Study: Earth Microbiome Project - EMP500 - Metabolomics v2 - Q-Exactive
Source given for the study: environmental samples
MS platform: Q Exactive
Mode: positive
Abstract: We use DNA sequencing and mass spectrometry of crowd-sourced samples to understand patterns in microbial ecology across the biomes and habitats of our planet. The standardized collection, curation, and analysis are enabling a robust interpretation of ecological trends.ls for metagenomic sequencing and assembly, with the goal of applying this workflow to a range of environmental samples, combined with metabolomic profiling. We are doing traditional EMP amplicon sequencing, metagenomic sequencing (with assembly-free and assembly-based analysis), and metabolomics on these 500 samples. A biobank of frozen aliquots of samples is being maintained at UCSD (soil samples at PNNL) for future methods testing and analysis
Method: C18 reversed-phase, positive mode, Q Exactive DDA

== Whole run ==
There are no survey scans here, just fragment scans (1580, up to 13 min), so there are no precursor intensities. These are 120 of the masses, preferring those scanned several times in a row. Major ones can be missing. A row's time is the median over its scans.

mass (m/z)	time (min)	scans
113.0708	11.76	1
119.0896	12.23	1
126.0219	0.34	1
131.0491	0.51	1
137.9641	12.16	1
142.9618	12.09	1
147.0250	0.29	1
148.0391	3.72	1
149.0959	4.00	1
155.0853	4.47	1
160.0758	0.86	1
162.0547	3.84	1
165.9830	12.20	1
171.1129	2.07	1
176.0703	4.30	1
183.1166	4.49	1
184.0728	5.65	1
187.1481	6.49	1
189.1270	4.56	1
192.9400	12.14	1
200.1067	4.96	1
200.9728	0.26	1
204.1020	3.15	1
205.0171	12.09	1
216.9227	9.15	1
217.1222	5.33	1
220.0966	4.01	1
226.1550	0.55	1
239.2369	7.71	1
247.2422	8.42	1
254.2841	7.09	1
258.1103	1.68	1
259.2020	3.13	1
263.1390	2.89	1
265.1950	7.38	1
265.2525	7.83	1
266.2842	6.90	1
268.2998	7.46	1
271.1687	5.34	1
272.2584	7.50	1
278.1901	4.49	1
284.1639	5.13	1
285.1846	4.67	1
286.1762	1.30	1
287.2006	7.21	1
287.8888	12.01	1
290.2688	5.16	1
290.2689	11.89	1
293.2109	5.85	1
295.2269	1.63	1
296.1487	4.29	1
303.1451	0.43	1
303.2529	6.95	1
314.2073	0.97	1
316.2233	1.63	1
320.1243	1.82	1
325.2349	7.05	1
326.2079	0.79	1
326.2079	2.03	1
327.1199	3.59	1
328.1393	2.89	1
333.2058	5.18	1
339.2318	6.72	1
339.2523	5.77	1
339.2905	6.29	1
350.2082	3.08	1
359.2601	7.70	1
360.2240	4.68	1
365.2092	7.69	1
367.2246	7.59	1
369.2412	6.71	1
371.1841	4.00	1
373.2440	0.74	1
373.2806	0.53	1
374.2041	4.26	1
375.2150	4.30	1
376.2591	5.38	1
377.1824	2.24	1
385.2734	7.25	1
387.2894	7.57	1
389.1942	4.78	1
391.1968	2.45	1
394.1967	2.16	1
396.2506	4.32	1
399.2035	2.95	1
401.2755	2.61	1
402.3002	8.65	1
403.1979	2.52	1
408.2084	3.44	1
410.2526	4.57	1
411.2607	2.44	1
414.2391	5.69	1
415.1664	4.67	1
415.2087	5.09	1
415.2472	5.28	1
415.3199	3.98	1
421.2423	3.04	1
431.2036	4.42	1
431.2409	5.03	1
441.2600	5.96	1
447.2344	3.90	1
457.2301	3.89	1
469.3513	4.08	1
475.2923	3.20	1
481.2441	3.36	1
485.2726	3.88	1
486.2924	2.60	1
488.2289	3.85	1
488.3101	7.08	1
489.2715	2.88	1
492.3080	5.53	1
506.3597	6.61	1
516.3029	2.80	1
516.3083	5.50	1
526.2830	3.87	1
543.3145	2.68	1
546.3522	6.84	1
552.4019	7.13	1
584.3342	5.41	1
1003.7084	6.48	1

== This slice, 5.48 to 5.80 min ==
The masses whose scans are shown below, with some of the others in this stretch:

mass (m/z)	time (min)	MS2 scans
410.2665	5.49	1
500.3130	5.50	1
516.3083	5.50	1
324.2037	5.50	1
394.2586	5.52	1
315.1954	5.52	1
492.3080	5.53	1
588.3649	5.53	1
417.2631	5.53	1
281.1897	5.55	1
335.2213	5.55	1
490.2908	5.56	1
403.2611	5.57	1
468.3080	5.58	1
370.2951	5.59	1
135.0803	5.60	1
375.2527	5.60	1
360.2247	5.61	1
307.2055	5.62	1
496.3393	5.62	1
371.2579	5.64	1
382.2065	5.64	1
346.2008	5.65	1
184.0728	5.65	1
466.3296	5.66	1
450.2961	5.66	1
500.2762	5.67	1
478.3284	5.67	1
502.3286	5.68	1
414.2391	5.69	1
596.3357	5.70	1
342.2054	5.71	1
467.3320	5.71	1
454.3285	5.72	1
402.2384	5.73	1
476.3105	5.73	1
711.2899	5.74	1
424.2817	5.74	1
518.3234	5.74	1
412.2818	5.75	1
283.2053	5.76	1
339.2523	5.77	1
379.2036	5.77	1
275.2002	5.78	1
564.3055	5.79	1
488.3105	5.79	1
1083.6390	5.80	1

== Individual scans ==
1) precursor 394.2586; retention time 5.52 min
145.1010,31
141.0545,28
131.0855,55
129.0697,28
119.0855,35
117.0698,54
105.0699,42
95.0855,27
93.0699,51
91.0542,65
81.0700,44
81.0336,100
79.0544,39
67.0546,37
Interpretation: Likely formula C22H32O5 ([M+NH4]+, ion C22H36NO5+). Estimated probability 0.94.
Peak formulas, by exact mass: 67.0546 C5H7+ | 79.0544 C6H7+ | 81.0336 C5H5O+ | 81.0700 C6H9+ | 91.0542 C7H7+ | 93.0699 C7H9+ | 95.0855 C7H11+ | 105.0699 C8H9+ | 117.0698 C9H9+ | 119.0855 C9H11+ | 129.0697 C10H9+ | 131.0855 C10H11+ | 141.0545 C7H9O3+ | 145.1010 C11H13+

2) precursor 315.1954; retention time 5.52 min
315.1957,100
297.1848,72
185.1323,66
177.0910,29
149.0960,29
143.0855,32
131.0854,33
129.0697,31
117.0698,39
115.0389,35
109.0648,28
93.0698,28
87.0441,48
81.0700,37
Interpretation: Composition C20H27O3+; not identified further. Estimated probability 1.00.
Peak formulas, by exact mass: 81.0700 C6H9+ | 87.0441 C4H7O2+ | 93.0698 C7H9+ | 109.0648 C7H9O+ | 115.0389 C5H7O3+ | 117.0698 C9H9+ | 129.0697 C10H9+ | 131.0854 C10H11+ | 143.0855 C11H11+ | 149.0960 C10H13O+ | 177.0910 C11H13O2+ | 185.1323 C14H17+ | 297.1848 C20H25O2+ (loss of H2O) | 315.1957 precursor

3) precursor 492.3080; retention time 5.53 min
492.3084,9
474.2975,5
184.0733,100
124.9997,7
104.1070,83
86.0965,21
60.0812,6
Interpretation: [M+H]+ of LPC 16:2, C24H46NO7P (rule-based lipid annotation).
Peak formulas, by exact mass: 60.0812 C3H10N+ | 86.0965 C5H12N+ | 104.1070 C5H14NO+ | 124.9997 C2H6O4P+ | 184.0733 C5H15NO4P+ | 474.2975 C24H45NO6P+ (loss of H2O) | 492.3084 precursor

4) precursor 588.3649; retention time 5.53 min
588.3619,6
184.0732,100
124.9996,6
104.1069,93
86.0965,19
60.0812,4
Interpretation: [M+H]+ of PC 22:3, C30H54NO8P. Estimated probability 0.95.
Peak formulas, by exact mass: 60.0812 C3H10N+ | 86.0965 C5H12N+ | 104.1069 C5H14NO+ | 124.9996 C2H6O4P+ | 184.0732 C5H15NO4P+ | 588.3619 precursor

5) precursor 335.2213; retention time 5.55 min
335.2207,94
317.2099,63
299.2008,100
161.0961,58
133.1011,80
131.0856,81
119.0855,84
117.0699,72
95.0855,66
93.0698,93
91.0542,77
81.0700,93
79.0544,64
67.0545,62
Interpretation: Composition C20H31O4+; not identified further. Estimated probability 1.00.
Peak formulas, by exact mass: 67.0545 C5H7+ | 79.0544 C6H7+ | 81.0700 C6H9+ | 91.0542 C7H7+ | 93.0698 C7H9+ | 95.0855 C7H11+ | 117.0699 C9H9+ | 119.0855 C9H11+ | 131.0856 C10H11+ | 133.1011 C10H13+ | 161.0961 C11H13O+ | 299.2008 C20H27O2+ (loss of 2 H2O) | 317.2099 C20H29O3+ (loss of H2O) | 335.2207 precursor

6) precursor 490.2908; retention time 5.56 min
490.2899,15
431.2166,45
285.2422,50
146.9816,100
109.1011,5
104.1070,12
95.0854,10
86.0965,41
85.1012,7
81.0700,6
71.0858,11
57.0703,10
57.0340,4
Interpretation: Tentatively the lipid LPC 14:0 (C22H46NO7P, [M+Na]+). Estimated probability 0.67.
Peak formulas, by exact mass: 57.0340 C3H5O+ | 57.0703 C4H9+ | 71.0858 C5H11+ | 81.0700 C6H9+ | 85.1012 C6H13+ | 86.0965 C5H12N+ | 95.0854 C7H11+ | 104.1070 C5H14NO+ | 109.1011 C8H13+ | 146.9816 C2H5NaO4P+ | 285.2422 C17H33O3+ | 431.2166 C19H37NaO7P+ (loss of C3H9N) | 490.2899 precursor

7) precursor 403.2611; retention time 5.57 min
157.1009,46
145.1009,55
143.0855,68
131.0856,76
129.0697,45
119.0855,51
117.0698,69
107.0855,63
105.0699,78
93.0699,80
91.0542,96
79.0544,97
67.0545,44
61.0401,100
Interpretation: Small ions: 157.1009 C12H13+, 145.1009 C11H13+, 143.0855 C11H11+, 131.0856 C10H11+, 129.0697 C10H9+, 119.0855 C9H11+, 117.0698 C9H9+, 107.0855 C8H11+, 105.0699 C8H9+, 93.0699 C7H9+, 91.0542 C7H7+, 79.0544 C6H7+, 67.0545 C5H7+. Candidate ion formulas, none certain: C20H39N2O4S+ 0.16.

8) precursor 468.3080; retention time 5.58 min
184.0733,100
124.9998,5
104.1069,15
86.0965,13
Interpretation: Appears at about the same time as scan 6, and together they fit one molecule, C22H46NO7P, as [M+Na]+ there and [M+H]+ here. [M+H]+ of LPC 14:0, C22H46NO7P (rule-based lipid annotation). Branching and the place of the chain on the backbone are not determined.
Peak formulas, by exact mass: 86.0965 C5H12N+ | 104.1069 C5H14NO+ | 124.9998 C2H6O4P+ | 184.0733 C5H15NO4P+

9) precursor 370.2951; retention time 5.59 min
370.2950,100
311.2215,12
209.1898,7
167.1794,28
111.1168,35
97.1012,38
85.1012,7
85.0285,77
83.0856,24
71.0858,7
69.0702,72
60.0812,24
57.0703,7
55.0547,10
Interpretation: acylcarnitine; CAR 14:1; C21H39NO4; [M+H]+.
Peak formulas, by exact mass: 55.0547 C4H7+ | 57.0703 C4H9+ | 60.0812 C3H10N+ | 69.0702 C5H9+ | 71.0858 C5H11+ | 83.0856 C6H11+ | 85.0285 C4H5O2+ | 85.1012 C6H13+ | 97.1012 C7H13+ | 111.1168 C8H15+ | 167.1794 C12H23+ | 209.1898 C14H25O+ | 311.2215 C18H31O4+ (loss of C3H9N) | 370.2950 precursor

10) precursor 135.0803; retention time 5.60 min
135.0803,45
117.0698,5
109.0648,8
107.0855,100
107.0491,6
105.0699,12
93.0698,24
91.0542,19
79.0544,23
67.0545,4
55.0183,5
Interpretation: Composition C9H11O+; not identified further. Estimated probability 1.00.
Peak formulas, by exact mass: 55.0183 C3H3O+ (loss of C6H8) | 67.0545 C5H7+ (loss of C4H4O) | 79.0544 C6H7+ (loss of C3H4O) | 91.0542 C7H7+ (loss of C2H4O) | 93.0698 C7H9+ (loss of C2H2O) | 105.0699 C8H9+ (loss of CH2O) | 107.0491 C7H7O+ (loss of C2H4) | 107.0855 C8H11+ (loss of CO) | 109.0648 C7H9O+ (loss of C2H2) | 117.0698 C9H9+ (loss of H2O) | 135.0803 precursor

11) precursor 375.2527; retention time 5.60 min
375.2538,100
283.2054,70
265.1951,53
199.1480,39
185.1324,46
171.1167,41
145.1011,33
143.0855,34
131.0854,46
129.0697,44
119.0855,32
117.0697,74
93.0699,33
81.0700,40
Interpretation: Composition C23H35O4+; not identified further. Estimated probability 1.00.
Peak formulas, by exact mass: 81.0700 C6H9+ | 93.0699 C7H9+ | 117.0697 C9H9+ | 119.0855 C9H11+ | 129.0697 C10H9+ | 131.0854 C10H11+ | 143.0855 C11H11+ | 145.1011 C11H13+ | 171.1167 C13H15+ | 185.1324 C14H17+ | 199.1480 C15H19+ | 265.1951 C20H25+ | 283.2054 C20H27O+ (loss of C3H8O3) | 375.2538 precursor

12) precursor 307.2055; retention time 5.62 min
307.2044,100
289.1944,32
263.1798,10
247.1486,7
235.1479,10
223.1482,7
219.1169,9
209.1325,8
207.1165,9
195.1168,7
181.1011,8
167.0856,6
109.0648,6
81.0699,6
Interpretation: Composition C22H27O+; not identified further. Estimated probability 0.93.
Peak formulas, by exact mass: 81.0699 C6H9+ | 109.0648 C7H9O+ | 167.0856 C13H11+ | 181.1011 C14H13+ | 195.1168 C15H15+ | 207.1165 C16H15+ | 209.1325 C16H17+ (loss of C6H10O) | 219.1169 C17H15+ (loss of C5H12O) | 223.1482 C17H19+ (loss of C5H8O) | 235.1479 C18H19+ (loss of C4H8O) | 247.1486 C19H19+ (loss of C3H8O) | 263.1798 C20H23+ (loss of C2H4O) | 289.1944 C22H25+ (loss of H2O) | 307.2044 precursor

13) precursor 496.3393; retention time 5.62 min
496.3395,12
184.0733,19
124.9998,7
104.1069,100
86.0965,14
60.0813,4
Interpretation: [M]+ of LPC 16:0, C24H51NO7P; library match, given at the level the spectrum supports. Branching and the place of the chain on the backbone are not determined. Belongs to lysophosphatidylcholine.
Peak formulas, by exact mass: 60.0813 C3H10N+ | 86.0965 C5H12N+ | 104.1069 C5H14NO+ | 124.9998 C2H6O4P+ | 184.0733 C5H15NO4P+ | 496.3395 precursor

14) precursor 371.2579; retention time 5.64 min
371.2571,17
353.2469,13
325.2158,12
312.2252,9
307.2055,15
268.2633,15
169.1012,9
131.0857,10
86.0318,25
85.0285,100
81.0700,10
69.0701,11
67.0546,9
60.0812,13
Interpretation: Composition C24H35O3+; not identified further. Estimated probability 1.00.
Peak formulas, by exact mass: 67.0546 C5H7+ | 69.0701 C5H9+ | 81.0700 C6H9+ | 85.0285 C4H5O2+ | 131.0857 C10H11+ | 169.1012 C13H13+ | 307.2055 C22H27O+ | 325.2158 C22H29O2+ (loss of C2H6O) | 353.2469 C24H33O2+ (loss of H2O) | 371.2571 precursor

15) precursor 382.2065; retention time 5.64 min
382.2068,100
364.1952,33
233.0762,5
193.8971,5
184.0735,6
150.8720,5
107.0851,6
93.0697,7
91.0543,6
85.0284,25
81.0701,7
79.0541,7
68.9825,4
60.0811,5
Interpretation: Best ion formula, uncertain: C22H30NaO4+. The selected precursor is its M+1 isotope peak. Estimated probability 0.59.

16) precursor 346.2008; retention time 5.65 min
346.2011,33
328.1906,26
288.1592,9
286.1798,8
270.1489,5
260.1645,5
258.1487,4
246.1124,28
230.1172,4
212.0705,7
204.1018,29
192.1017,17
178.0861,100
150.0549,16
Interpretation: Composition C20H28NO4+; not identified further. Estimated probability 0.99.
Peak formulas, by exact mass: 150.0549 C8H8NO2+ | 178.0861 C10H12NO2+ | 192.1017 C11H14NO2+ | 204.1018 C12H14NO2+ | 230.1172 C14H16NO2+ | 246.1124 C14H16NO3+ | 258.1487 C16H20NO2+ (loss of C4H8O2) | 260.1645 C16H22NO2+ (loss of C4H6O2) | 270.1489 C17H20NO2+ (loss of C3H8O2) | 286.1798 C18H24NO2+ (loss of C2H4O2) | 288.1592 C17H22NO3+ (loss of C3H6O) | 328.1906 C20H26NO3+ (loss of H2O) | 346.2011 precursor

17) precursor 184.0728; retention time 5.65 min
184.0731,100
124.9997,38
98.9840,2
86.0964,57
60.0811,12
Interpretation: Composition C5H15NO4P+; not identified further. May be an in-source fragment. Estimated probability 1.00.
Peak formulas, by exact mass: 60.0811 C3H10N+ | 86.0964 C5H12N+ (loss of H3PO4) | 98.9840 H4O4P+ (loss of C5H11N) | 124.9997 C2H6O4P+ (loss of C3H9N) | 184.0731 precursor

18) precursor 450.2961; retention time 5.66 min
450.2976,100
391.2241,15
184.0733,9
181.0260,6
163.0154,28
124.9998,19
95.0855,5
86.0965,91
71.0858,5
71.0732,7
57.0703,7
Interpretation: Composition C22H45NO6P+; not identified further. Estimated probability 0.98. Class: Glycerophospholipids.
Peak formulas, by exact mass: 57.0703 C4H9+ | 71.0858 C5H11+ | 86.0965 C5H12N+ | 95.0855 C7H11+ | 124.9998 C2H6O4P+ | 163.0154 C5H8O4P+ | 181.0260 C5H10O5P+ | 184.0733 C5H15NO4P+ | 391.2241 C19H36O6P+ (loss of C3H9N) | 450.2976 precursor

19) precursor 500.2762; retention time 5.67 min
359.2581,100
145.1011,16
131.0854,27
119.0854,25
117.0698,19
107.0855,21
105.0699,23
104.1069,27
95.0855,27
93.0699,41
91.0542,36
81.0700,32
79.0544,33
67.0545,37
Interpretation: Lipid: LPE 20:5 (C25H42NO7P, [M+H]+).
Peak formulas, by exact mass: 67.0545 C5H7+ | 79.0544 C6H7+ | 81.0700 C6H9+ | 91.0542 C7H7+ | 93.0699 C7H9+ | 95.0855 C7H11+ | 105.0699 C8H9+ | 107.0855 C8H11+ | 117.0698 C9H9+ | 119.0854 C9H11+ | 131.0854 C10H11+ | 145.1011 C11H13+ | 359.2581 C23H35O3+

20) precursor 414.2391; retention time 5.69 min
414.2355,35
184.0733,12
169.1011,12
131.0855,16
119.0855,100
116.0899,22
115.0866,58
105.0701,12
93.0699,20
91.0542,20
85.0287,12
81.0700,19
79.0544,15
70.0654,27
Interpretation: Small ions: 169.1011 C13H13+, 131.0855 C10H11+, 119.0855 C9H11+, 115.0866 C5H11N2O+, 105.0701 C8H9+, 93.0699 C7H9+, 91.0542 C7H7+, 85.0287 C4H5O2+, 81.0700 C6H9+, 79.0544 C6H7+, 70.0654 C4H8N+. Candidate ion formulas, none certain: C23H32N3O4+ 0.42.

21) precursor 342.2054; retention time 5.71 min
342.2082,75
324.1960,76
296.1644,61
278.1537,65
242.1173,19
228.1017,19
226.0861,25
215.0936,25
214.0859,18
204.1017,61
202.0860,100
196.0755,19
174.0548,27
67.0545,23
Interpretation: The ion is best explained as C21H28NO3+.
Peak formulas, by exact mass: 67.0545 C5H7+ | 174.0548 C10H8NO2+ | 196.0755 C13H10NO+ | 202.0860 C12H12NO2+ | 204.1017 C12H14NO2+ | 214.0859 C13H12NO2+ | 215.0936 C13H13NO2+• | 226.0861 C14H12NO2+ | 228.1017 C14H14NO2+ | 242.1173 C15H16NO2+ | 278.1537 C19H20NO+ | 296.1644 C19H22NO2+ (loss of C2H6O) | 324.1960 C21H26NO2+ (loss of H2O) | 342.2082 precursor

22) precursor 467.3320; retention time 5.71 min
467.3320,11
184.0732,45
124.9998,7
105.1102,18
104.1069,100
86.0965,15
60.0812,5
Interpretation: Tentatively the lipid LPC O-15:1 (C23H48NO6P, [M+H]+). The selected precursor is its M+1 isotope peak. Estimated probability 0.63.

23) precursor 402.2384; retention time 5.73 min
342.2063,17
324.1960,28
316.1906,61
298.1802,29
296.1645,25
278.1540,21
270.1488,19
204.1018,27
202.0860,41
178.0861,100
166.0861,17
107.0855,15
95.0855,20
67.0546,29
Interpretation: Candidate ion formulas, none certain: C22H32N3O4+ 0.73. If right, neutral C22H31N3O4, [M+H]+. If C22H32N3O4+: assigned product ions: 342.2063 C21H28NO3+, 324.1960 C21H26NO2+, 316.1906 C19H26NO3+, 298.1802 C19H24NO2+, 296.1645 C19H22NO2+, 278.1540 C19H20NO+, 270.1488 C17H20NO2+, 204.1018 C12H14NO2+, 202.0860 C12H12NO2+, 178.0861 C10H12NO2+, 166.0861 C9H12NO2+, 107.0855 C8H11+, 95.0855 C7H11+, 67.0546 C5H7+.

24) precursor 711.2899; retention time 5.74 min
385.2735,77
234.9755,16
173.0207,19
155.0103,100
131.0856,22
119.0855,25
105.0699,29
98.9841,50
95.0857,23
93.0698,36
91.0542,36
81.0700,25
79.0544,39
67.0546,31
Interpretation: Small ions: 131.0856 C10H11+, 119.0855 C9H11+, 105.0699 C8H9+, 95.0857 C7H11+, 93.0698 C7H9+, 91.0542 C7H7+, 81.0700 C6H9+, 79.0544 C6H7+, 67.0546 C5H7+.

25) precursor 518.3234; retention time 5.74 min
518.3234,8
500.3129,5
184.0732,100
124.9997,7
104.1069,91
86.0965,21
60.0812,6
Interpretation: Fragments are those of a lysophosphatidylcholine. Mass fits LPC 18:3, C26H48NO7P, as [M+H]+.
Peak formulas, by exact mass: 60.0812 C3H10N+ | 86.0965 C5H12N+ | 104.1069 C5H14NO+ | 124.9997 C2H6O4P+ | 184.0732 C5H15NO4P+ | 500.3129 C26H47NO6P+ (loss of H2O) | 518.3234 precursor

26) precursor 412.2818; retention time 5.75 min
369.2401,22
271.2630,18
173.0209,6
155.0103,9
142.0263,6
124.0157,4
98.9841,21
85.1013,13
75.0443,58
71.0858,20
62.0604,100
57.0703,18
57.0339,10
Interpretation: Probably LPE O-14:0, C19H42NO6P, as [M+H]+. Estimated probability 0.76.
Peak formulas, by exact mass: 57.0339 C3H5O+ | 57.0703 C4H9+ | 62.0604 C2H8NO+ | 71.0858 C5H11+ | 75.0443 C3H7O2+ | 85.1013 C6H13+ | 98.9841 H4O4P+ | 124.0157 C2H7NO3P+ | 142.0263 C2H9NO4P+ | 155.0103 C3H8O5P+ | 173.0209 C3H10O6P+ | 271.2630 C17H35O2+ | 369.2401 C17H38O6P+ (loss of C2H5N)

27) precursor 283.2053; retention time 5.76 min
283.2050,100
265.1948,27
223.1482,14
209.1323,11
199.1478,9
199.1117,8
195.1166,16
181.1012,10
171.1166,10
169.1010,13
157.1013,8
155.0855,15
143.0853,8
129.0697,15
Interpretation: Composition C20H27O+; not identified further. Estimated probability 0.99.
Peak formulas, by exact mass: 129.0697 C10H9+ | 143.0853 C11H11+ | 155.0855 C12H11+ | 157.1013 C12H13+ | 169.1010 C13H13+ | 171.1166 C13H15+ | 181.1012 C14H13+ | 195.1166 C15H15+ (loss of C5H12O) | 199.1117 C14H15O+ (loss of C6H12) | 199.1478 C15H19+ (loss of C5H8O) | 209.1323 C16H17+ (loss of C4H10O) | 223.1482 C17H19+ (loss of C3H8O) | 265.1948 C20H25+ (loss of H2O) | 283.2050 precursor

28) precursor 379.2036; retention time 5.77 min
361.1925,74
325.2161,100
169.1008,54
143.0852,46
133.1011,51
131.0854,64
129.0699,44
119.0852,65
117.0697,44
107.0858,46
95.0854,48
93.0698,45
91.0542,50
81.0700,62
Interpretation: Losses from the precursor: H2O to 361.1925. Small ions: 169.1008 C13H13+, 143.0852 C11H11+, 133.1011 C10H13+, 131.0854 C10H11+, 129.0699 C10H9+, 119.0852 C9H11+, 117.0697 C9H9+, 107.0858 C8H11+, 95.0854 C7H11+, 93.0698 C7H9+, 91.0542 C7H7+, 81.0700 C6H9+. Candidate ion formulas, none certain: C22H32ClO3+ 0.38.

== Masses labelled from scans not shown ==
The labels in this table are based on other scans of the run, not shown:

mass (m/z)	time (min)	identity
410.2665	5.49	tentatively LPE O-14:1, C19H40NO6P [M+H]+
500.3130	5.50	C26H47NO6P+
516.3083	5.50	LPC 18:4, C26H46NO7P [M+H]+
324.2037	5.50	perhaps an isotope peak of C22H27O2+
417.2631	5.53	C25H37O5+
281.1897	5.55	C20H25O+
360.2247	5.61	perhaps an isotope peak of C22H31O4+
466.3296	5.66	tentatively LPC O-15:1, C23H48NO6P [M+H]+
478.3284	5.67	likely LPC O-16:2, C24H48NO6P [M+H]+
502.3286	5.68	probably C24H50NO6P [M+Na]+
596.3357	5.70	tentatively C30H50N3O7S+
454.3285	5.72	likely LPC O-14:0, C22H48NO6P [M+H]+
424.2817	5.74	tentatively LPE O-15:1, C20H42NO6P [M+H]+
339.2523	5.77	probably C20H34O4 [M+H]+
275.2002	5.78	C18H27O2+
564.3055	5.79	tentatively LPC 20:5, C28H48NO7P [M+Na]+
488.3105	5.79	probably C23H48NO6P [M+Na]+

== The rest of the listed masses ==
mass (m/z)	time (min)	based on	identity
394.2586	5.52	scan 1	probably C22H32O5 [M+NH4]+
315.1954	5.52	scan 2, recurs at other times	C20H27O3+ (perhaps background, or a peak's tail)
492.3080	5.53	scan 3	LPC 16:2, C24H46NO7P [M+H]+
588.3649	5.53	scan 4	PC 22:3, C30H54NO8P [M+H]+
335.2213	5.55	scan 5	C20H31O4+
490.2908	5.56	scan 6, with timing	probably [M+Na]+ of the molecule that gives 468.3080 (LPC 14:0)
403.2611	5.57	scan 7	not assigned
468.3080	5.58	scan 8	LPC 14:0, C22H46NO7P [M+H]+
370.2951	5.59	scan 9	CAR 14:1, C21H39NO4 [M+H]+
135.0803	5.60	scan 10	C9H11O+
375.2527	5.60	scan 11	C23H35O4+
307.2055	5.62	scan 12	C22H27O+
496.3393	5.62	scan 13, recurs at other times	putatively LPC 16:0, C24H51NO7P [M]+ (perhaps background, or a peak's tail)
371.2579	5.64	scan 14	C24H35O3+
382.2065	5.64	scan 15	perhaps an isotope peak of C22H30NaO4+
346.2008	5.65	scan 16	C20H28NO4+
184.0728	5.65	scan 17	C5H15NO4P+
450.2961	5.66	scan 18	C22H45NO6P+
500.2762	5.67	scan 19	LPE 20:5, C25H42NO7P [M+H]+
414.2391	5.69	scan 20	not assigned
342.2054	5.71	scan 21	C21H28NO3+
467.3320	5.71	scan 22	perhaps an isotope peak of C23H49NO6P+
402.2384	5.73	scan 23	not assigned
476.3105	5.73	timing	probably [M+Na]+ of the molecule that gives 454.3285 (likely LPC O-14:0)
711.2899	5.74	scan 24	not assigned
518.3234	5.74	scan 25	LPC 18:3, C26H48NO7P [M+H]+
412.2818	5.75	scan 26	likely LPE O-14:0, C19H42NO6P [M+H]+
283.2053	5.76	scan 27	C20H27O+
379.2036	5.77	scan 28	not assigned
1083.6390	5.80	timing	probably [2M+H]+ of the molecule that gives 564.3055 (tentatively LPC 20:5)

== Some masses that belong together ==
- At 5.58 min, 2 masses probably come from one molecule, LPC 14:0 (C22H46NO7P): 468.3080 [M+H]+ and 490.2908 [M+Na]+.
- At 5.72 min, 2 masses probably come from one molecule, likely LPC O-14:0 (C22H48NO6P): 454.3285 [M+H]+ and 476.3105 [M+Na]+.
- At 5.79 min, 2 masses probably come from one molecule, tentatively LPC 20:5 (C28H48NO7P): 564.3055 [M+Na]+ and 1083.6390 [2M+H]+.